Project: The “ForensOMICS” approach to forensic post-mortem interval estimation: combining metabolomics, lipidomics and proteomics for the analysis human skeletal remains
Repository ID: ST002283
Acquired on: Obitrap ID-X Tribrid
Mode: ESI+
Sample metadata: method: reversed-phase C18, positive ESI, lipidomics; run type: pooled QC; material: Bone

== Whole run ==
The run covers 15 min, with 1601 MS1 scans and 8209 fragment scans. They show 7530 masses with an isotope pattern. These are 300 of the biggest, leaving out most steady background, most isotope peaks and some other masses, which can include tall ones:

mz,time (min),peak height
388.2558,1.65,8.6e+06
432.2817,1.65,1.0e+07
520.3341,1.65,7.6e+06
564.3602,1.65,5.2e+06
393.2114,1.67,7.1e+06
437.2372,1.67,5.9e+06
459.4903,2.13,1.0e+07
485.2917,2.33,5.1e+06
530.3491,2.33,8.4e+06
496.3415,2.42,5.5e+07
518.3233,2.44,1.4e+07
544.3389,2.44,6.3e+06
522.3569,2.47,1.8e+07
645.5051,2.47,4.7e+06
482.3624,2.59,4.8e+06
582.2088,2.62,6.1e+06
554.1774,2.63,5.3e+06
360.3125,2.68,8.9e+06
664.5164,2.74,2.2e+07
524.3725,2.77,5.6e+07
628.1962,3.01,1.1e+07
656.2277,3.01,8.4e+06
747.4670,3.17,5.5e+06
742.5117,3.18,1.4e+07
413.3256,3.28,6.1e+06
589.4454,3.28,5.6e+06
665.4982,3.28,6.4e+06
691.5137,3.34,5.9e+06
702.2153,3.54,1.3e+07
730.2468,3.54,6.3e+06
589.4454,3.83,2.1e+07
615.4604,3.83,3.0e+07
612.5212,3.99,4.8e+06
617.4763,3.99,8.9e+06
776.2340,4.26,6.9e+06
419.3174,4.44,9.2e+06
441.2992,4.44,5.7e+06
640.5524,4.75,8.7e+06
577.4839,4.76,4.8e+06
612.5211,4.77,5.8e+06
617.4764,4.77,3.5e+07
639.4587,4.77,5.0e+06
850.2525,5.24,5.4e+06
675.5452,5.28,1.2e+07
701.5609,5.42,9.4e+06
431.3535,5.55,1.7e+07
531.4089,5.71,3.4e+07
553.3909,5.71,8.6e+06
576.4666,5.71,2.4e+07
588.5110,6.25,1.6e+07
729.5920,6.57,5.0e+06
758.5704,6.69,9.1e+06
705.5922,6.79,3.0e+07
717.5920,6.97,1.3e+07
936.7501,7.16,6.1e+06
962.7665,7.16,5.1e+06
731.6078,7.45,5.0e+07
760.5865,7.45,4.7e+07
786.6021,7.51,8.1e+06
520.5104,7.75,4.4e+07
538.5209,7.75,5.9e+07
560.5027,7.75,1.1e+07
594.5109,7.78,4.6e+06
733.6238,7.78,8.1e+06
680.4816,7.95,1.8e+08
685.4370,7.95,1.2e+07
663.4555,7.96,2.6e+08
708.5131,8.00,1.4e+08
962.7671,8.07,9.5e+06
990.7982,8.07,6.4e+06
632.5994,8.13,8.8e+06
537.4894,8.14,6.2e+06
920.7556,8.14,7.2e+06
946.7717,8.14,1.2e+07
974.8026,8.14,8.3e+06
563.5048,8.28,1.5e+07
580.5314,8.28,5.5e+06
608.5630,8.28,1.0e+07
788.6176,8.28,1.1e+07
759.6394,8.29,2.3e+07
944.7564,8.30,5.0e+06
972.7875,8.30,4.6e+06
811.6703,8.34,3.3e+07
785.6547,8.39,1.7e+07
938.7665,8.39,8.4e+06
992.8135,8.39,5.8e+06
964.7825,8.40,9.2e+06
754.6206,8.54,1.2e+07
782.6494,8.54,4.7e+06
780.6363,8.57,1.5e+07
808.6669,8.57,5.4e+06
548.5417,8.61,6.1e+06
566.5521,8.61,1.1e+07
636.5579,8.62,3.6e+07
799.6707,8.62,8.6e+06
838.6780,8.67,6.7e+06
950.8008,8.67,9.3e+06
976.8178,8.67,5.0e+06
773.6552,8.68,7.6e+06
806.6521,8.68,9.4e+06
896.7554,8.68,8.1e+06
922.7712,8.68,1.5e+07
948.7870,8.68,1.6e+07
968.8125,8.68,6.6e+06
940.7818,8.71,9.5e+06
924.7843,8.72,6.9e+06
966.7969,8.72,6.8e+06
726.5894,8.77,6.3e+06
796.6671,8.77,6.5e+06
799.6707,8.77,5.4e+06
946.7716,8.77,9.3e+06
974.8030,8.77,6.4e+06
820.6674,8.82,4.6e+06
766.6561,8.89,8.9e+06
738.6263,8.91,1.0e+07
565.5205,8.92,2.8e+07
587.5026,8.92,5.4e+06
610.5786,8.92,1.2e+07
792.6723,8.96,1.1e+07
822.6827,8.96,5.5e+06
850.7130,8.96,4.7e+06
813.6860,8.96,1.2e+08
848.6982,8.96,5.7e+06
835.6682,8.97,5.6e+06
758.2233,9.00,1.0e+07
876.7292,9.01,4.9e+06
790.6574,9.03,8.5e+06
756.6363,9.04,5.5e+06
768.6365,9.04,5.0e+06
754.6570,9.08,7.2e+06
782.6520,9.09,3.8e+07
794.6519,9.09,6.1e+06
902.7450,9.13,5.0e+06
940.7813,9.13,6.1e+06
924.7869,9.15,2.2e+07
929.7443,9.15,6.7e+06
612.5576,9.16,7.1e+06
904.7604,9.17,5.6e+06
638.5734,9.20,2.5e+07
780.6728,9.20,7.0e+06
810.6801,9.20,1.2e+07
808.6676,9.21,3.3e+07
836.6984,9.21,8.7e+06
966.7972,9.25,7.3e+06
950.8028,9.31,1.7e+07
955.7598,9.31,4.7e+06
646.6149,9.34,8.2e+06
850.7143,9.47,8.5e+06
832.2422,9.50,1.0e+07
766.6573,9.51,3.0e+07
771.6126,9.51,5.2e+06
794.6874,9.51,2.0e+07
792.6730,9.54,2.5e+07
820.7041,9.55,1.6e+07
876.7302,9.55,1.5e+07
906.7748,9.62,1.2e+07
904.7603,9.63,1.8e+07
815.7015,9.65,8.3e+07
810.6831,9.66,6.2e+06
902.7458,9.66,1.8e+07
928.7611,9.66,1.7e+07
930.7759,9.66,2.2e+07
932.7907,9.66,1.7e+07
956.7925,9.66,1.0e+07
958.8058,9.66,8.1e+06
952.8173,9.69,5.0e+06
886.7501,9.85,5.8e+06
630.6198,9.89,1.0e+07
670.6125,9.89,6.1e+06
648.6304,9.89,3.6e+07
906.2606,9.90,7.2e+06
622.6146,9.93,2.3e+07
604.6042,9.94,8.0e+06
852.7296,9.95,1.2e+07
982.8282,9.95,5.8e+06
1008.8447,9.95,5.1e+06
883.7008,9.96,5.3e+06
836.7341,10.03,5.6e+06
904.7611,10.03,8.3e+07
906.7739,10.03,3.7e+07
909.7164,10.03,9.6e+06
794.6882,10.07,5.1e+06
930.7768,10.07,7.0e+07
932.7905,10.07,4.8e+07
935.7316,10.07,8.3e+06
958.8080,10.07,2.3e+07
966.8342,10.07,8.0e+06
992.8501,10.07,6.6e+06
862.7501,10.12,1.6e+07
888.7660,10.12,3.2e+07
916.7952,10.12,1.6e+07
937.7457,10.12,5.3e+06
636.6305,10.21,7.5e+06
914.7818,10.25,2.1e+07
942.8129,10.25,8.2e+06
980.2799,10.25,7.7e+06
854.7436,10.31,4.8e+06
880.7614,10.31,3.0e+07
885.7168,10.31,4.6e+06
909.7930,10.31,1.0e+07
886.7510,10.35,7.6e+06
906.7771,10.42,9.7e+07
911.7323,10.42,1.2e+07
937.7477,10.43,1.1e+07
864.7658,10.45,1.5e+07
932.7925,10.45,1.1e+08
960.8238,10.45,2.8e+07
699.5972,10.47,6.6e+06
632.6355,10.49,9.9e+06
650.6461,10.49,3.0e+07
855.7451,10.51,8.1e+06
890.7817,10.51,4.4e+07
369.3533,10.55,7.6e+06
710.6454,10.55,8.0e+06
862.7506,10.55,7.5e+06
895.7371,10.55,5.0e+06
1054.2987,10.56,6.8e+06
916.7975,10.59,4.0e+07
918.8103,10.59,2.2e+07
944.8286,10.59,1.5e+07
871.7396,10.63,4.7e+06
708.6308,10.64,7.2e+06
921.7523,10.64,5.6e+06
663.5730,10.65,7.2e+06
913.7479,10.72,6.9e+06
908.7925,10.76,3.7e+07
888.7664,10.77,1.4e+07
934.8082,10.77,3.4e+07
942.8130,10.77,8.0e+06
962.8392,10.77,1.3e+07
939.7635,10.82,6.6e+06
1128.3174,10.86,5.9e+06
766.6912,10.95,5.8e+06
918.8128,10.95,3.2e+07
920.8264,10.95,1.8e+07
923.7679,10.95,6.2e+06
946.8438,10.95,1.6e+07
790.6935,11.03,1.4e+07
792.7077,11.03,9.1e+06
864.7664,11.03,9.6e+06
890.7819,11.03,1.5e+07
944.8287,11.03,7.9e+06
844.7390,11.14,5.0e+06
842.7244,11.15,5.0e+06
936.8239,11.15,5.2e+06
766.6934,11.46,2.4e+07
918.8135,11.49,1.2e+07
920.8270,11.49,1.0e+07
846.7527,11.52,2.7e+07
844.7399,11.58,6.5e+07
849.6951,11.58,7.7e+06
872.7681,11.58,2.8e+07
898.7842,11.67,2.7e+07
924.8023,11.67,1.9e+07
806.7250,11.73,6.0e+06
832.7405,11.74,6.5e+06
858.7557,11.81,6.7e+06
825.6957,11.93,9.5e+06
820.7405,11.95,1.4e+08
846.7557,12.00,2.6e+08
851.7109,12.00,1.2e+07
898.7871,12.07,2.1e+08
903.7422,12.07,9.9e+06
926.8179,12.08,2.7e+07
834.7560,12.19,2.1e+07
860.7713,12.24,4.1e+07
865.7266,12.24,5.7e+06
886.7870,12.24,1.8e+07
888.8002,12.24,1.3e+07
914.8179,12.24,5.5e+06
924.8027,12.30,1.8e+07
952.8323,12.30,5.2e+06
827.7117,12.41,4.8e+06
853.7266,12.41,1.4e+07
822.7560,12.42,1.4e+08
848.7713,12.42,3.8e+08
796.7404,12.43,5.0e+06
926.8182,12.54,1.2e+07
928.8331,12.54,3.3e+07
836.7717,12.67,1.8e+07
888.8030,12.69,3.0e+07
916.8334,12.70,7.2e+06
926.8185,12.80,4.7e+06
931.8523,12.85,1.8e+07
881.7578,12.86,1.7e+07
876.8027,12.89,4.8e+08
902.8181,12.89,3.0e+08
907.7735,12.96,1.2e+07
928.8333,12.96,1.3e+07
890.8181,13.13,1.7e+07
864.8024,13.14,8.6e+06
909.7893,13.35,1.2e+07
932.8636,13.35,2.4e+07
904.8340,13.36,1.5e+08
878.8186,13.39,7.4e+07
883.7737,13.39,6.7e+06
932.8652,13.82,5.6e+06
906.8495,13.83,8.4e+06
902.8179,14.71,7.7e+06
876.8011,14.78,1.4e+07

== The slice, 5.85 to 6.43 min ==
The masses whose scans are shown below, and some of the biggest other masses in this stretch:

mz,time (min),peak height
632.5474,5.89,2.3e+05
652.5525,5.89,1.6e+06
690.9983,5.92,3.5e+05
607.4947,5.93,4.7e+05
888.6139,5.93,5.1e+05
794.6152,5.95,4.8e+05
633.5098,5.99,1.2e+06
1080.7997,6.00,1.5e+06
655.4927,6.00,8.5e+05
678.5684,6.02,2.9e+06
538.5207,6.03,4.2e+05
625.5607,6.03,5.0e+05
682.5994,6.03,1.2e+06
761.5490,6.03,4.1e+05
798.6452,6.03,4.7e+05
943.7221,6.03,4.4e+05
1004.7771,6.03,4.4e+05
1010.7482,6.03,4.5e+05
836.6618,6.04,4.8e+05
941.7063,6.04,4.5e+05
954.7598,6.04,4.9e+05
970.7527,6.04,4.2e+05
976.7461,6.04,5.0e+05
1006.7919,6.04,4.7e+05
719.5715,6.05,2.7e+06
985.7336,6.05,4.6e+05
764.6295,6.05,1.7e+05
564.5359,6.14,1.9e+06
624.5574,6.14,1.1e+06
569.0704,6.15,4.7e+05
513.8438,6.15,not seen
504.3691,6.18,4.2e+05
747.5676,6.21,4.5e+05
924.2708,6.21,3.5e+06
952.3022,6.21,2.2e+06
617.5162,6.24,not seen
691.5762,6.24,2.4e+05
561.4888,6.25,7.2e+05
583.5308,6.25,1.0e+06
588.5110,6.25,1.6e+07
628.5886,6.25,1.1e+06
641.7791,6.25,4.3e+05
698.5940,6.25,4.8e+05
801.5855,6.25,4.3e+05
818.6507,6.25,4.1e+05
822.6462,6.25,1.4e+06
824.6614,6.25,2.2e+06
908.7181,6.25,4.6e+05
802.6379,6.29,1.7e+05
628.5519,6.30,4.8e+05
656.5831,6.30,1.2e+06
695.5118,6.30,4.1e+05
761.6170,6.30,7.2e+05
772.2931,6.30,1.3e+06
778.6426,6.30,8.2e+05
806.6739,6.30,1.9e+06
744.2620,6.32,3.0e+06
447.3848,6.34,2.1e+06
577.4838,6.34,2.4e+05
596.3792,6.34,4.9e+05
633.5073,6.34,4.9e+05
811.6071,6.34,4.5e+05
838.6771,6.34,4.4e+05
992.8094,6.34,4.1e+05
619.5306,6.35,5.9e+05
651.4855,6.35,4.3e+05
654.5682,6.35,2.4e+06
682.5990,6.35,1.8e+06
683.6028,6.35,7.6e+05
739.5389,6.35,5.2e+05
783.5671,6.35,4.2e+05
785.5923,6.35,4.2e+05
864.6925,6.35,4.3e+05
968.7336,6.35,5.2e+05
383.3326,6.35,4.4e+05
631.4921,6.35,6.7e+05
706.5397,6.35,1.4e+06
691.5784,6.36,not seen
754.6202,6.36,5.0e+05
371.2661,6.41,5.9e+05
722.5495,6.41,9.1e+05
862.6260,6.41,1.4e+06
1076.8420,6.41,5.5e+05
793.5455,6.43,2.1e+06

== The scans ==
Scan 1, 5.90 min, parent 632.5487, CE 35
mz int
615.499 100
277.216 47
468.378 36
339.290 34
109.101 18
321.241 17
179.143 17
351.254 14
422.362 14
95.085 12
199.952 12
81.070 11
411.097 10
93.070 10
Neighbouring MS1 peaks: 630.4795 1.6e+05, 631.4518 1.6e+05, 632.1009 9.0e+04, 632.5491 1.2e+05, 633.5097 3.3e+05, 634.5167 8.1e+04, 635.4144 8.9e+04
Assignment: Fragments with one fitting formula: 109.101 C8H13+, 95.085 C7H11+, 93.070 C7H9+, 81.070 C6H9+.

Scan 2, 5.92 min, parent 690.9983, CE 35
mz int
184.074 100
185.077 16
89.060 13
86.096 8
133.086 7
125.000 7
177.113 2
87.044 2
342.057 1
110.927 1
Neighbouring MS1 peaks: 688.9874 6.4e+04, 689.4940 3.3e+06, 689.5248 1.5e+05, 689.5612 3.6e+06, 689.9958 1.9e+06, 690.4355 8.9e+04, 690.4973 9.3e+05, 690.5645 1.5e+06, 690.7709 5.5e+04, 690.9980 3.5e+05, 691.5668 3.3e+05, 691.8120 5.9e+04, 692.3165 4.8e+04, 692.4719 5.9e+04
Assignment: Fragments with one fitting formula: 89.060 C4H9O2+, 86.096 C5H12N+. The spectrum may be mixed.

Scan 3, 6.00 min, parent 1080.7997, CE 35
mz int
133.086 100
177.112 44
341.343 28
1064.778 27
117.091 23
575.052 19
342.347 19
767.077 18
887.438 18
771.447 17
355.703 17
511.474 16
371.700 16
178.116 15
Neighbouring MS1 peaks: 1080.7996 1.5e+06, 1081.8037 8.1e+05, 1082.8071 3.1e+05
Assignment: Best ion formula, uncertain: C54H114NO19+. The call may need more than this one scan. Confidence 0.59.
Ranked candidates for C54H110O19 [M+NH4]+:
  CCCCCCCCCCCCCCCCCCOCCOCCOCCOCCOCCOCCOCCOCCOCCOCCOCCOCCOCCOCCOCCOCCOCCOCCO: 0.24
  not listed: 0.76
Peak formulas, by exact mass:
  117.091 C6H13O2+
  341.343 C22H45O2+

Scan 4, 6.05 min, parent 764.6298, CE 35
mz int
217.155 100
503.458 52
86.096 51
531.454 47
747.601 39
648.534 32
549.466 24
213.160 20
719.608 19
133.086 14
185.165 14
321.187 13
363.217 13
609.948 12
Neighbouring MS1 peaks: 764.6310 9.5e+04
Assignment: Best ion formula, uncertain: C43H82N5O6+. Confidence 0.53.
Peak formulas, by exact mass:
  86.096 C5H12N+
  185.165 C10H21N2O+
  213.160 C11H21N2O2+
  217.155 C10H21N2O3+
  503.458 C32H59N2O2+
  531.454 C33H59N2O3+
  719.608 C42H79N4O5+ loss of CH3NO
  747.601 C43H79N4O6+ loss of NH3

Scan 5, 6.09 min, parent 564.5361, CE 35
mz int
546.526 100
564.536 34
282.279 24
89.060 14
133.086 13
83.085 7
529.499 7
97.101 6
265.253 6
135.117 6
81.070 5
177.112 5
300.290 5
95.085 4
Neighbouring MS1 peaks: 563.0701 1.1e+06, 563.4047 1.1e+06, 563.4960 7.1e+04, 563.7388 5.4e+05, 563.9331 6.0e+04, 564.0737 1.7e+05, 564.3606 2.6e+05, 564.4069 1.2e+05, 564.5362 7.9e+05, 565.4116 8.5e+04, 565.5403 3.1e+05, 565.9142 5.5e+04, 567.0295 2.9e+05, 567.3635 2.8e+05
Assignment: Composition C36H70NO3+; not identified further. Confidence 0.99.
Peak formulas, by exact mass:
  81.070 C6H9+
  83.085 C6H11+
  95.085 C7H11+
  97.101 C7H13+
  135.117 C10H15+
  265.253 C18H33O+
  282.279 C18H36NO+
  300.290 C18H38NO2+
  529.499 C36H65O2+ loss of H2O + NH3
  546.526 C36H68NO2+ loss of H2O
  564.536 precursor

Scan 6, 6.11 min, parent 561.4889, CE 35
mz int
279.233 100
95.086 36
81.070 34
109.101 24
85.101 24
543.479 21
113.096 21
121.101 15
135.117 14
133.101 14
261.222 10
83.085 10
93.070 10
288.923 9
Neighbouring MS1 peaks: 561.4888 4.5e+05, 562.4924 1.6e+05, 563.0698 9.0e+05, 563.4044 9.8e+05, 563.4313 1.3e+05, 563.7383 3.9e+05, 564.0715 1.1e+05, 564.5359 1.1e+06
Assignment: Composition C36H65O4+; not identified further. Confidence 1.00.
Peak formulas, by exact mass:
  81.070 C6H9+
  83.085 C6H11+
  85.101 C6H13+
  93.070 C7H9+
  95.086 C7H11+
  109.101 C8H13+
  113.096 C7H13O+
  121.101 C9H13+
  135.117 C10H15+
  261.222 C18H29O+
  279.233 C18H31O2+
  543.479 C36H63O3+ loss of H2O

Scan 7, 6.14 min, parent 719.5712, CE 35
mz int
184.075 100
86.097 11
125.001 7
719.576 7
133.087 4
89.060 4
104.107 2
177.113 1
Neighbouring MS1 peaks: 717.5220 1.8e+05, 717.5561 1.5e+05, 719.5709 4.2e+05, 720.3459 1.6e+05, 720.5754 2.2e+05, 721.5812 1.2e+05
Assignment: Likely formula C39H79N2O7P ([M+H]+, ion C39H80N2O7P+). Confidence 0.91.
Peak formulas, by exact mass:
  86.097 C5H12N+
  125.001 C2H6O4P+
  184.075 C12H10NO+
  719.576 precursor

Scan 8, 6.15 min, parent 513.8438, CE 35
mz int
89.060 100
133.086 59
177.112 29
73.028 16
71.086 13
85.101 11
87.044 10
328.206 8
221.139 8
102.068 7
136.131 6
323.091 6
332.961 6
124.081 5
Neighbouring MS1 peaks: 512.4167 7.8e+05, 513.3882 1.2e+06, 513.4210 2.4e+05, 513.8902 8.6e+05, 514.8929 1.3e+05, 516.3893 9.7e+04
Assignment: Fragments with one fitting formula: 89.060 C4H9O2+, 87.044 C4H7O2+, 85.101 C6H13+, 73.028 C3H5O2+, 71.086 C5H11+.

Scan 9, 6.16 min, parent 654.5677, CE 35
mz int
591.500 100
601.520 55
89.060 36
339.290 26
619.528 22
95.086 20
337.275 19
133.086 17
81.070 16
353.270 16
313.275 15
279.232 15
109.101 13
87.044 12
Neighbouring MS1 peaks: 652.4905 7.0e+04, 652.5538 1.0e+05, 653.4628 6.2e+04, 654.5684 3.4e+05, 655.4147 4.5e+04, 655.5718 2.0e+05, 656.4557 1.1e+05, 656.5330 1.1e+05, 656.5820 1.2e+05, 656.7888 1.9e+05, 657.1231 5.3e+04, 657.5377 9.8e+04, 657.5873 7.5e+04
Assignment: Likely formula C39H72O6 ([M+NH4]+, ion C39H76NO6+). Confidence 0.97. Likely class: Glycerolipids.
Peak formulas, by exact mass:
  81.070 C6H9+
  87.044 C4H7O2+
  95.086 C7H11+
  109.101 C8H13+
  279.232 C18H31O2+
  313.275 C19H37O3+
  337.275 C21H37O3+
  339.290 C21H39O3+
  353.270 C21H37O4+
  591.500 C37H67O5+
  601.520 C39H69O4+ loss of 2 H2O + NH3
  619.528 C39H71O5+ loss of H2O + NH3

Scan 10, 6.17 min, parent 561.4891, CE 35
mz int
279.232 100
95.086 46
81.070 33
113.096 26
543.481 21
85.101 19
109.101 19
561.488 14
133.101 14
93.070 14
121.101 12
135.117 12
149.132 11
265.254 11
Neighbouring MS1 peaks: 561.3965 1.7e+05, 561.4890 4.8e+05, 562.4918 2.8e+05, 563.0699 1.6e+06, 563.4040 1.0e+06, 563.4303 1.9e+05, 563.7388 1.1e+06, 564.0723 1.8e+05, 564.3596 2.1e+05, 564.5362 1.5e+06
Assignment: Composition C36H65O4+; not identified further. Confidence 1.00.
Peak formulas, by exact mass:
  81.070 C6H9+
  85.101 C6H13+
  93.070 C7H9+
  95.086 C7H11+
  109.101 C8H13+
  113.096 C7H13O+
  121.101 C9H13+
  135.117 C10H15+
  149.132 C11H17+
  265.254 C18H33O+
  279.232 C18H31O2+
  561.488 precursor

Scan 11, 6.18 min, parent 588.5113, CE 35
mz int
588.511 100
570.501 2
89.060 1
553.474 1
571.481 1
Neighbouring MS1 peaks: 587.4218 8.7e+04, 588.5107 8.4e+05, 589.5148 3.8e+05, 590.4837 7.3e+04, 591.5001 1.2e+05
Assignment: Composition C36H66N3O3+; not identified further. Confidence 0.96. Likely class: Prenol lipids.
Ranked candidates for C36H62N2O3 [M+NH4]+:
  C=C(C)C1CCC2(C(=O)NCCCCCCN)CCC3(C)C(CCC4C5(C)CCC(O)C(C)(CO)C5CCC43C)C12: 0.33
  not listed: 0.67
Peak formulas, by exact mass:
  553.474 C36H61N2O2+ loss of H2O + NH3
  570.501 C36H64N3O2+ loss of H2O
  571.481 C36H63N2O3+ loss of NH3
  588.511 precursor

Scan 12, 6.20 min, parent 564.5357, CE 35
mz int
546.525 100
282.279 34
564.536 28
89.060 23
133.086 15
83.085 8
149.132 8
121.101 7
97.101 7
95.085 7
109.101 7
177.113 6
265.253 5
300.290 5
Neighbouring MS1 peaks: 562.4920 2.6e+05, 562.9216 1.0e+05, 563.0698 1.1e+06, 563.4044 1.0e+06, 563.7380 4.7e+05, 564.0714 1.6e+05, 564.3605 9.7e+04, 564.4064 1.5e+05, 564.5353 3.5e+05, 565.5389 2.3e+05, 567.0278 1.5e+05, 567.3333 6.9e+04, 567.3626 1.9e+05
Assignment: Composition C36H70NO3+; not identified further. Confidence 0.99.
Peak formulas, by exact mass:
  83.085 C6H11+
  95.085 C7H11+
  97.101 C7H13+
  109.101 C8H13+
  121.101 C9H13+
  149.132 C11H17+
  265.253 C18H33O+
  282.279 C18H36NO+
  300.290 C18H38NO2+
  546.525 C36H68NO2+ loss of H2O
  564.536 precursor

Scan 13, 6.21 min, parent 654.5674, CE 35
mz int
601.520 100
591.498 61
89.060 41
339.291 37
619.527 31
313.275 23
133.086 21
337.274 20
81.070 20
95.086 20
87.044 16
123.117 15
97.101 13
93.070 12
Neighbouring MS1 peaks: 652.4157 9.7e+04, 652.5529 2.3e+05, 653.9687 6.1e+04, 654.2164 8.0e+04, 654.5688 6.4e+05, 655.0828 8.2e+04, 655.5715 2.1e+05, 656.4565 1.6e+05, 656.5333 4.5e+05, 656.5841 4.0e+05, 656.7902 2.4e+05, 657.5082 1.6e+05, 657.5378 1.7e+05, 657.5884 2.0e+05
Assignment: Likely formula C39H72O6 ([M+NH4]+, ion C39H76NO6+). Confidence 0.98.
Peak formulas, by exact mass:
  81.070 C6H9+
  87.044 C4H7O2+
  93.070 C7H9+
  95.086 C7H11+
  97.101 C7H13+
  123.117 C9H15+
  313.275 C19H37O3+
  337.274 C21H37O3+
  339.291 C21H39O3+
  591.498 C37H67O5+
  601.520 C39H69O4+ loss of 2 H2O + NH3

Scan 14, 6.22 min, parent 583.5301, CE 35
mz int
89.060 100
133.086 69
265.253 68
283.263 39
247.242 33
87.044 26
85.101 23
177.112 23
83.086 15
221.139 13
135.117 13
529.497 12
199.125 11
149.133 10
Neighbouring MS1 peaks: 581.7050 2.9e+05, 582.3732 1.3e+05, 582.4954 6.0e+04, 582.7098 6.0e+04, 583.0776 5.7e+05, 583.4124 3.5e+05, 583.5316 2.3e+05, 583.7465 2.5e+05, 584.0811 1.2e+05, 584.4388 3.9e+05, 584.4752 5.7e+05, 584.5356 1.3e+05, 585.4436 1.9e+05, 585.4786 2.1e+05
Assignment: Likely formula C36H70O5 ([M+H]+, ion C36H71O5+). Confidence 0.96.
Peak formulas, by exact mass:
  83.086 C6H11+
  85.101 C6H13+
  87.044 C4H7O2+
  135.117 C10H15+
  149.133 C11H17+
  247.242 C18H31+
  265.253 C18H33O+
  283.263 C18H35O2+
  529.497 C36H65O2+ loss of 3 H2O

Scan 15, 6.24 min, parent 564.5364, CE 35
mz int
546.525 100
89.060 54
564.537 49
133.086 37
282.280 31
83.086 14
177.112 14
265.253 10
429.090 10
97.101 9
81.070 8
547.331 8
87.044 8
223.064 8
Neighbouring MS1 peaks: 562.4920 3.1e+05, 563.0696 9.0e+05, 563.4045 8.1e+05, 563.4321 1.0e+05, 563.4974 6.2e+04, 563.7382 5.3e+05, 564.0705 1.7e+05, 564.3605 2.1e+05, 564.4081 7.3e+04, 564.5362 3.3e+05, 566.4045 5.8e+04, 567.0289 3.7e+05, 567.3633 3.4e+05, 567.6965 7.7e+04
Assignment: Composition C36H70NO3+; not identified further. Confidence 0.99.
Peak formulas, by exact mass:
  81.070 C6H9+
  83.086 C6H11+
  87.044 C4H7O2+
  97.101 C7H13+
  265.253 C18H33O+
  282.280 C18H36NO+
  546.525 C36H68NO2+ loss of H2O
  564.537 precursor

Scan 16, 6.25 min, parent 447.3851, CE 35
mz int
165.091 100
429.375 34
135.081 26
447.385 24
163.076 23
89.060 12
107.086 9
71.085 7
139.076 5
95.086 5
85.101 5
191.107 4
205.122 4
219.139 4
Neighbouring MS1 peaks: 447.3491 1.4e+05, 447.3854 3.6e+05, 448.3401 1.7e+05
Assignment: Composition C29H51O3+; not identified further. Confidence 1.00.
Peak formulas, by exact mass:
  71.085 C5H11+
  85.101 C6H13+
  95.086 C7H11+
  107.086 C8H11+
  135.081 C9H11O+
  139.076 C8H11O2+
  163.076 C10H11O2+
  165.091 C10H13O2+
  429.375 C29H49O2+ loss of H2O
  447.385 precursor

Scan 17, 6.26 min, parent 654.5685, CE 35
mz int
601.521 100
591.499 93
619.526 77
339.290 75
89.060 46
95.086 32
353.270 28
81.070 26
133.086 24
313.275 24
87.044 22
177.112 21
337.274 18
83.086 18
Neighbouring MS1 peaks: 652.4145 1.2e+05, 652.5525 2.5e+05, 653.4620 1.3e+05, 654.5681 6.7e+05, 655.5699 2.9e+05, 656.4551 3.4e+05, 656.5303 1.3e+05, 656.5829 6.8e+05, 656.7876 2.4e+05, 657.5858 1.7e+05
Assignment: Likely formula C39H72O6 ([M+NH4]+, ion C39H76NO6+). Confidence 0.97. Likely class: Glycerolipids.
Peak formulas, by exact mass:
  81.070 C6H9+
  83.086 C6H11+
  87.044 C4H7O2+
  95.086 C7H11+
  313.275 C19H37O3+
  337.274 C21H37O3+
  339.290 C21H39O3+
  353.270 C21H37O4+
  591.499 C37H67O5+
  601.521 C39H69O4+ loss of 2 H2O + NH3

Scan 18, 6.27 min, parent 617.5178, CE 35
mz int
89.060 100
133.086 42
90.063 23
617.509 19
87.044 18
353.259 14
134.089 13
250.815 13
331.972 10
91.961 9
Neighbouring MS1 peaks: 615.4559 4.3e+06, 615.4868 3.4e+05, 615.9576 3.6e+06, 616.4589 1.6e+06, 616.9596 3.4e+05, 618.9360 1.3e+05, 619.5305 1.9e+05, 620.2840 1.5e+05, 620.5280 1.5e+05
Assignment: Best ion formula, uncertain: C39H69O5+. This scan alone may not settle the call. Confidence 0.86.
Peak formulas, by exact mass:
  87.044 C4H7O2+
  617.509 precursor

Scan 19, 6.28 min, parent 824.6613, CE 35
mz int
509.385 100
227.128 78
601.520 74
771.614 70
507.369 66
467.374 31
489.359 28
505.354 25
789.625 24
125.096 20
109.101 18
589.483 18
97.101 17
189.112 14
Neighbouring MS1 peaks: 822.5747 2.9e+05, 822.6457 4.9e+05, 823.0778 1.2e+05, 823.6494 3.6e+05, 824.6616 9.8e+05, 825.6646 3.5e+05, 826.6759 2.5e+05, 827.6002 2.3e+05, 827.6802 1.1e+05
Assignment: Best ion formula, uncertain: C48H90NO9+.
Peak formulas, by exact mass:
  97.101 C7H13+
  109.101 C8H13+
  125.096 C8H13O+
  189.112 C9H17O4+
  227.128 C12H19O4+
  467.374 C28H51O5+
  507.369 C30H51O6+
  509.385 C30H53O6+
  589.483 C37H65O5+
  601.520 C39H69O4+
  771.614 C48H83O7+ loss of 2 H2O + NH3
  789.625 C48H85O8+ loss of H2O + NH3

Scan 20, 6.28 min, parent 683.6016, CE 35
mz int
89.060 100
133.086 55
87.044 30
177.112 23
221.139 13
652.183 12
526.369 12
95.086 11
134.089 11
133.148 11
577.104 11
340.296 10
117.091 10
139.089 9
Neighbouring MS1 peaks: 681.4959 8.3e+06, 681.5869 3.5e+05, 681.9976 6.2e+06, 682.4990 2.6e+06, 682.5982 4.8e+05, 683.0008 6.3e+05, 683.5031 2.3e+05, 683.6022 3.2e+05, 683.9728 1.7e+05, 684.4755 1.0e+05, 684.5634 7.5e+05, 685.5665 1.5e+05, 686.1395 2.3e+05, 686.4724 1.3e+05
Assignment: Best ion formula, uncertain: C41H80NO6+. What was isolated is the M+1 isotope of that ion. Confidence 0.76. The spectrum may be mixed.

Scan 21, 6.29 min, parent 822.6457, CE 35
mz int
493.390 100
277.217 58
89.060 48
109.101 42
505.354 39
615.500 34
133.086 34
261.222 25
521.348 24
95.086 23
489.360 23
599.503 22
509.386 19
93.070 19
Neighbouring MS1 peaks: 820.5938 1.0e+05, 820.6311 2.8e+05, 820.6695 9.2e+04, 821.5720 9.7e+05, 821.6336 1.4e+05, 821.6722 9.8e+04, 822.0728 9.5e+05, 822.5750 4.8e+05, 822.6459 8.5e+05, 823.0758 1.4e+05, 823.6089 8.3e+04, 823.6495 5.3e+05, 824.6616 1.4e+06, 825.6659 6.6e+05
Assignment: Best ion formula, uncertain: C48H88NO9+. The spectrum may be mixed.
Peak formulas, by exact mass:
  93.070 C7H9+
  95.086 C7H11+
  109.101 C8H13+
  261.222 C18H29O+
  277.217 C18H29O2+
  493.390 C30H53O5+
  505.354 C30H49O6+
  509.386 C30H53O6+
  521.348 C30H49O7+
  599.503 C39H67O4+
  615.500 C39H67O5+

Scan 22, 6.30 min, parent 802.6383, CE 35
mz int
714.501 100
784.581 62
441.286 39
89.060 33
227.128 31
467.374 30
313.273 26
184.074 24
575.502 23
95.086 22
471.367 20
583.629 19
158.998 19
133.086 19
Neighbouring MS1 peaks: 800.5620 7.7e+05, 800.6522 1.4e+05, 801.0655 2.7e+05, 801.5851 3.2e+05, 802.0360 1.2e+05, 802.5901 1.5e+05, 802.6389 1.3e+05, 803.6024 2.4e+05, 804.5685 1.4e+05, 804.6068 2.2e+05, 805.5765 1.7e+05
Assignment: Fragments with one fitting formula: 95.086 C7H11+, 89.060 C4H9O2+. The spectrum may be mixed.

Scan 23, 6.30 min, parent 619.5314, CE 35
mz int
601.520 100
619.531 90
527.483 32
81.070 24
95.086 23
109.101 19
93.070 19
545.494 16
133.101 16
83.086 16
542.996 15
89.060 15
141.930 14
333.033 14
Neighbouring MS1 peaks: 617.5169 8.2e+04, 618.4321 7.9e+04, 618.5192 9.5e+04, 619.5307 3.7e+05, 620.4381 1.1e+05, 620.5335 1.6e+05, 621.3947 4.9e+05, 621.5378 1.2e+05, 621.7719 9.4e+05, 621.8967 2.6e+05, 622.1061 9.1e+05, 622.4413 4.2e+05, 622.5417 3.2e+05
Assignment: Elutes with scan 9, and together they fit one molecule, C39H72O6, as [M+NH4]+ there and [M+H-H2O]+ here. That would make the ion C39H71O5+.
Peak formulas, by exact mass:
  81.070 C6H9+
  83.086 C6H11+
  93.070 C7H9+
  95.086 C7H11+
  109.101 C8H13+
  527.483 C36H63O2+ loss of C3H8O3
  545.494 C36H65O3+ loss of C3H6O2
  601.520 C39H69O4+ loss of H2O
  619.531 precursor

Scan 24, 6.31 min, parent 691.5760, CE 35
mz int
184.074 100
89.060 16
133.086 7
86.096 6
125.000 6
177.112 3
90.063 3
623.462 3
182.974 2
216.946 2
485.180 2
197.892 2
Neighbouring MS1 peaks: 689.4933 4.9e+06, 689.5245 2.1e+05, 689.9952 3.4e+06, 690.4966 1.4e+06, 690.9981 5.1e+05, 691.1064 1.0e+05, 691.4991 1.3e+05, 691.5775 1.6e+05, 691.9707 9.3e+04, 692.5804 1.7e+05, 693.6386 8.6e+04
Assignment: Fragments with one fitting formula: 89.060 C4H9O2+, 86.096 C5H12N+. The spectrum may be mixed.

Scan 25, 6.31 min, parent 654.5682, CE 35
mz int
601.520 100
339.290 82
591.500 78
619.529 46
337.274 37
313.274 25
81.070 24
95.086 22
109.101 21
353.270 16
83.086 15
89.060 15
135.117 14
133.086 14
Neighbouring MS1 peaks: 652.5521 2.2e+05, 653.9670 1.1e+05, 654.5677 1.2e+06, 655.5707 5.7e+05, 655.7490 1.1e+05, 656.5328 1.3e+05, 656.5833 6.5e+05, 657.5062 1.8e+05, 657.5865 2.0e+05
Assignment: Likely formula C39H72O6 ([M+NH4]+, ion C39H76NO6+). Confidence 0.95.
Peak formulas, by exact mass:
  81.070 C6H9+
  83.086 C6H11+
  95.086 C7H11+
  109.101 C8H13+
  135.117 C10H15+
  313.274 C19H37O3+
  337.274 C21H37O3+
  339.290 C21H39O3+
  353.270 C21H37O4+
  591.500 C37H67O5+
  601.520 C39H69O4+ loss of 2 H2O + NH3
  619.529 C39H71O5+ loss of H2O + NH3

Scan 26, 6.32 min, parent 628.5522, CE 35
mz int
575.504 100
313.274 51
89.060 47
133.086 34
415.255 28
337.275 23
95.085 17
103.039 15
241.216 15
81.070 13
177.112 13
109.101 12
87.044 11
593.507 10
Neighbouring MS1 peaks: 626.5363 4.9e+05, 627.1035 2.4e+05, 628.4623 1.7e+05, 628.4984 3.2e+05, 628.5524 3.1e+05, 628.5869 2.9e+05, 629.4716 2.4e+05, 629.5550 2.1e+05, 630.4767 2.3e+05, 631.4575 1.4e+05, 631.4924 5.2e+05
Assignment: Best ion formula, uncertain: C37H74NO6+. The spectrum may be mixed.
Peak formulas, by exact mass:
  81.070 C6H9+
  87.044 C4H7O2+
  95.085 C7H11+
  103.039 C4H7O3+
  109.101 C8H13+
  241.216 C15H29O2+
  313.274 C19H37O3+
  337.275 C21H37O3+
  575.504 C37H67O4+ loss of 2 H2O + NH3

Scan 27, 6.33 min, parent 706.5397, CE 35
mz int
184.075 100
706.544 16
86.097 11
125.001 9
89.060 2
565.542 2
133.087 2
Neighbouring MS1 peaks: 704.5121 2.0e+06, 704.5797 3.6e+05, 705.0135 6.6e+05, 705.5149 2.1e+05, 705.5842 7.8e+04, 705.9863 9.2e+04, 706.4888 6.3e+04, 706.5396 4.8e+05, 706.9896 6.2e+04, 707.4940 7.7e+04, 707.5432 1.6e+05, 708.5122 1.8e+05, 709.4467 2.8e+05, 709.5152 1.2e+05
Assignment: Lipid: PC 30:0 (C38H76NO8P, [M+H]+).
Peak formulas, by exact mass:
  86.097 C5H12N+
  125.001 C2H6O4P+
  184.075 C12H10NO+
  706.544 precursor

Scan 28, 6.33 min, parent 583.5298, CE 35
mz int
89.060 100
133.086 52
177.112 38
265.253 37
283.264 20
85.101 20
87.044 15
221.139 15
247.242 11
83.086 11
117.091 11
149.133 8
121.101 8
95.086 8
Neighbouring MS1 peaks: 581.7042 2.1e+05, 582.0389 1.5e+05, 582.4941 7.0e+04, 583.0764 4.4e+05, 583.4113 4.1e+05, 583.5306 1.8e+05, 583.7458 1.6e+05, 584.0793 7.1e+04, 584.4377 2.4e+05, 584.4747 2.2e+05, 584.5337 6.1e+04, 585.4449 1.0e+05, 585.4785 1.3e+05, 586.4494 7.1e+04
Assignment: Likely formula C36H70O5 ([M+H]+, ion C36H71O5+). Confidence 0.80. The spectrum may be mixed.
Peak formulas, by exact mass:
  83.086 C6H11+
  85.101 C6H13+
  87.044 C4H7O2+
  95.086 C7H11+
  117.091 C6H13O2+
  121.101 C9H13+
  149.133 C11H17+
  247.242 C18H31+
  265.253 C18H33O+
  283.264 C18H35O2+

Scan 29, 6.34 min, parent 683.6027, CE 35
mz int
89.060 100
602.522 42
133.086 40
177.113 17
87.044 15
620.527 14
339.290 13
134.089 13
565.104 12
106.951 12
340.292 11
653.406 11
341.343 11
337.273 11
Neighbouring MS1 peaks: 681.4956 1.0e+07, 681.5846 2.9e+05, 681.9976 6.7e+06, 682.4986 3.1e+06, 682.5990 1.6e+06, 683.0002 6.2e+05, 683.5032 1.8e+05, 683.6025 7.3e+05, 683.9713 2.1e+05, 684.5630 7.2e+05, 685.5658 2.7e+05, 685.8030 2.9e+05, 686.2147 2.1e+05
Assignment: Composition C41H80NO6+; not identified further. What was isolated is the M+1 isotope of that ion. Confidence 0.93. The spectrum may be mixed.

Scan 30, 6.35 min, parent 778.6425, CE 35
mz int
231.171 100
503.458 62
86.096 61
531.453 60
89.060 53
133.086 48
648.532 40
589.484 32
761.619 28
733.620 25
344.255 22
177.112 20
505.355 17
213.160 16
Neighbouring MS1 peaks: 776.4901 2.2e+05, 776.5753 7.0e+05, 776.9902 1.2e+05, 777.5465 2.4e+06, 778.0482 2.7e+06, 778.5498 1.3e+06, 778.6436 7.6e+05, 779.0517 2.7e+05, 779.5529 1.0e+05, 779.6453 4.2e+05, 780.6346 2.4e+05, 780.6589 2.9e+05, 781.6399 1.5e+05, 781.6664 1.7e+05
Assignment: Best ion formula, uncertain: C44H84N5O6+. Confidence 0.78. The spectrum may be mixed.
Peak formulas, by exact mass:
  86.096 C5H12N+
  213.160 C11H21N2O2+
  231.171 C11H23N2O3+
  344.255 C17H34N3O4+
  503.458 C32H59N2O2+
  505.355 C30H49O6+
  531.453 C33H59N2O3+
  589.484 C37H65O5+
  648.532 C38H70N3O5+
  733.620 C43H81N4O5+ loss of CH3NO

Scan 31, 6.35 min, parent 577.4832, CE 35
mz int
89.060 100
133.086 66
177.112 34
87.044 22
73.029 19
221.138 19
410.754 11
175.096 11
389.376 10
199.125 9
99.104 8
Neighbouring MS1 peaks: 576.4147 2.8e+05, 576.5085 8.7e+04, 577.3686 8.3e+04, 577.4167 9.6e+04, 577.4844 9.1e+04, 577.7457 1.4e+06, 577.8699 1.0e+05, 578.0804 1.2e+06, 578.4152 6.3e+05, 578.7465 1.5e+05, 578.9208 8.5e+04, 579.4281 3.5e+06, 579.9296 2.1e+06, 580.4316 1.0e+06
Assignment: Best ion formula, uncertain: C36H65O5+. Another ion of the same compound would help confirm this. Confidence 0.67. The spectrum may be mixed.
Peak formulas, by exact mass:
  73.029 C3H5O2+
  87.044 C4H7O2+
  175.096 C8H15O4+
  389.376 C27H49O+

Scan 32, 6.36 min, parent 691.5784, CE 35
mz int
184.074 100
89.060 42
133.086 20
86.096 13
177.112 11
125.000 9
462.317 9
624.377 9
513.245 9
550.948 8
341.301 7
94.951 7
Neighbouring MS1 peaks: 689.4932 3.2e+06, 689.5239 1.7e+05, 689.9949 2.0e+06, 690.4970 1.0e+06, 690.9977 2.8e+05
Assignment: Level 3: SM 33:0;O2 | C38H79N2O6P | [M+H]+.
Peak formulas, by exact mass:
  86.096 C5H12N+
  125.000 C2H6O4P+
  184.074 C5H15NO4P+

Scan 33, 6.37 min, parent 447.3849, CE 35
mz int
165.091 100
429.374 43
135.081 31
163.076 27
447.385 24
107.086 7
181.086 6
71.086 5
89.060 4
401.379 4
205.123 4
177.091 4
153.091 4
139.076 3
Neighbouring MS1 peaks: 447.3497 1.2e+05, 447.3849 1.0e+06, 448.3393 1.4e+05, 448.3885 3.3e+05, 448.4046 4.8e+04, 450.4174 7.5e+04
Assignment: [M+H]+ of C29H50O3; a weak lead is Tocopherylquinone, CC1=C(C)C(=O)C(CCC(C)(O)CCCC(C)CCCC(C)CCCC(C)C)=C(C)C1=O or something close to it. Confidence 0.51. Likely class: Prenol lipids.
Peak formulas, by exact mass:
  71.086 C5H11+
  107.086 C8H11+
  135.081 C9H11O+
  163.076 C10H11O2+
  165.091 C10H13O2+
  181.086 C10H13O3+
  429.374 C29H49O2+ loss of H2O
  447.385 precursor

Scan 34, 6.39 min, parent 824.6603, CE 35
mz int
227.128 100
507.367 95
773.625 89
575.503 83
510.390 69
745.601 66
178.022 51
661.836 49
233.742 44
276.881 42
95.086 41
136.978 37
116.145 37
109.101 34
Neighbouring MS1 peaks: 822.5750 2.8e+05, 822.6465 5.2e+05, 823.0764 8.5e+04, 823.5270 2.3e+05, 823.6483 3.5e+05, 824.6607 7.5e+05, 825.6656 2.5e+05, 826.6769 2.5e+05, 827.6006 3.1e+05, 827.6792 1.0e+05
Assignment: Best ion formula, uncertain: C48H90NO9+. This scan alone may not settle the call. Confidence 0.89.
Peak formulas, by exact mass:
  95.086 C7H11+
  109.101 C8H13+
  227.128 C12H19O4+
  507.367 C30H51O6+
  510.390 C30H54O6+•
  575.503 C37H67O4+
  745.601 C46H81O7+

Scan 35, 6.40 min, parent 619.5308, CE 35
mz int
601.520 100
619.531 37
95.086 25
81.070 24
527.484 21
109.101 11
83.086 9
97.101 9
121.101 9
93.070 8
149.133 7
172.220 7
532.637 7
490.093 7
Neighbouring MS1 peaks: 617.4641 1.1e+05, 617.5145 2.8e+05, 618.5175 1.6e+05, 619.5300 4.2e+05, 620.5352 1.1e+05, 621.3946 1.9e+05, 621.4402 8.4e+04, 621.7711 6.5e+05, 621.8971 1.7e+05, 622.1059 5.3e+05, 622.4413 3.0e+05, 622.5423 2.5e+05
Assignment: This mass peaks at the same time as that of scan 9, and together they fit one molecule, C39H72O6, as [M+NH4]+ there and [M+H-H2O]+ here. The ion is then C39H71O5+.
Peak formulas, by exact mass:
  81.070 C6H9+
  83.086 C6H11+
  93.070 C7H9+
  95.086 C7H11+
  97.101 C7H13+
  109.101 C8H13+
  121.101 C9H13+
  149.133 C11H17+
  527.484 C36H63O2+ loss of C3H8O3
  601.520 C39H69O4+ loss of H2O
  619.531 precursor

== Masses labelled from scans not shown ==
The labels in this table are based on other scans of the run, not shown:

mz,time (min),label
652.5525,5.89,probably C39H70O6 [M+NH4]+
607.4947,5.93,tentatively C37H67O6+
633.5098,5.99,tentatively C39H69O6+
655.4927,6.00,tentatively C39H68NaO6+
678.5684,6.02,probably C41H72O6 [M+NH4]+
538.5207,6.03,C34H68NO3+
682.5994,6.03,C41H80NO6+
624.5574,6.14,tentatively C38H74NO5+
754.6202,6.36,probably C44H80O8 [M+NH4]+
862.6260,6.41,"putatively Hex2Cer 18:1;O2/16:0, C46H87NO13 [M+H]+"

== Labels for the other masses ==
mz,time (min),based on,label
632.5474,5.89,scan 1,not assigned
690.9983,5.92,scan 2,not assigned
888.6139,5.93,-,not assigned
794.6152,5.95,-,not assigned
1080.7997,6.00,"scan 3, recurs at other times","tentatively C54H114NO19+ (perhaps background, or a peak's tail)"
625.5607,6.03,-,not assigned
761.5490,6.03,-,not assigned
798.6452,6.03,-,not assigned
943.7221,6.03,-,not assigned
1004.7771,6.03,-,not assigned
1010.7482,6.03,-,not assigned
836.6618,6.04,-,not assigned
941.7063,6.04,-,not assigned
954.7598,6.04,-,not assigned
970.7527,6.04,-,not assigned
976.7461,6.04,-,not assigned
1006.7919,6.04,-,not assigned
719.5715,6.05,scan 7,probably C39H79N2O7P [M+H]+
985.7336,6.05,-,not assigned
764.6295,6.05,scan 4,tentatively C43H82N5O6+
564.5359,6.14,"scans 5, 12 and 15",C36H70NO3+
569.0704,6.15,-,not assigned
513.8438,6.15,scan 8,not assigned
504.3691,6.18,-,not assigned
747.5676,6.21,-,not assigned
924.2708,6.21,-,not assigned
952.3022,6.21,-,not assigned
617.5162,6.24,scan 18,"tentatively C39H69O5+ (not in the survey scan, so doubtful)"
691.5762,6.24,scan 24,not assigned
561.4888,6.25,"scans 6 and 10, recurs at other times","C36H65O4+ (perhaps background, or a peak's tail)"
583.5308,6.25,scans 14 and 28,probably C36H70O5 [M+H]+
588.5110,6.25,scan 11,C36H66N3O3+
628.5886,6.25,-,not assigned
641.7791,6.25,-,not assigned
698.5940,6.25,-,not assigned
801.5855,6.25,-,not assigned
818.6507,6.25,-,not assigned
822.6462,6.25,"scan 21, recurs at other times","tentatively C48H88NO9+ (the spectrum may be mixed) (perhaps background, or a peak's tail)"
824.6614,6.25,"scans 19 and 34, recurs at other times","tentatively C48H90NO9+ (perhaps background, or a peak's tail)"
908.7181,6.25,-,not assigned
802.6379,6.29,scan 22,not assigned
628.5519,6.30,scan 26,tentatively C37H74NO6+ (the spectrum may be mixed)
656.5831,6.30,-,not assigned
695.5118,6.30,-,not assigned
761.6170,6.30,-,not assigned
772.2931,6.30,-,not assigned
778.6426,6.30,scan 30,tentatively C44H84N5O6+ (the spectrum may be mixed)
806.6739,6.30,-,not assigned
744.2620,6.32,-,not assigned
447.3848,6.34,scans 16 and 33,"tentatively Tocopherylquinone or an isomer, C29H50O3 [M+H]+"
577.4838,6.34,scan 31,tentatively C36H65O5+ (the spectrum may be mixed)
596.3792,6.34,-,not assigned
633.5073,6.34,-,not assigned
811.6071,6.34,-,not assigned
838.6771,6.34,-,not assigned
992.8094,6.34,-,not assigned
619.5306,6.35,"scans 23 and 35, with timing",probably [M+H-H2O]+ of the molecule that gives 654.5682 (C39H72O6)
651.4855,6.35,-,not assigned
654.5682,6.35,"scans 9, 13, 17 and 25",probably C39H72O6 [M+NH4]+
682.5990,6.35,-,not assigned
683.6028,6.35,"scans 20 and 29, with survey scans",probably an isotope peak of 682.5990
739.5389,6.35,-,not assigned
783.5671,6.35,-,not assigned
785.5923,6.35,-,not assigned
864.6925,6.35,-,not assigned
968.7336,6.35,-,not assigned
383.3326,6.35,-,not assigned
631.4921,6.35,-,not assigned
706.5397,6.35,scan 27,"PC 30:0, C38H76NO8P [M+H]+"
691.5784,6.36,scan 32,"SM 33:0;O2, C38H79N2O6P [M+H]+ (not in the survey scan, so doubtful)"
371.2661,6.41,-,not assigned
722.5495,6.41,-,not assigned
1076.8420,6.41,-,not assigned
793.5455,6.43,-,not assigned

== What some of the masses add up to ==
- At 6.35 min, 2 masses probably come from one molecule, C39H72O6: 654.5682 [M+NH4]+ and 619.5306 [M+H-H2O]+.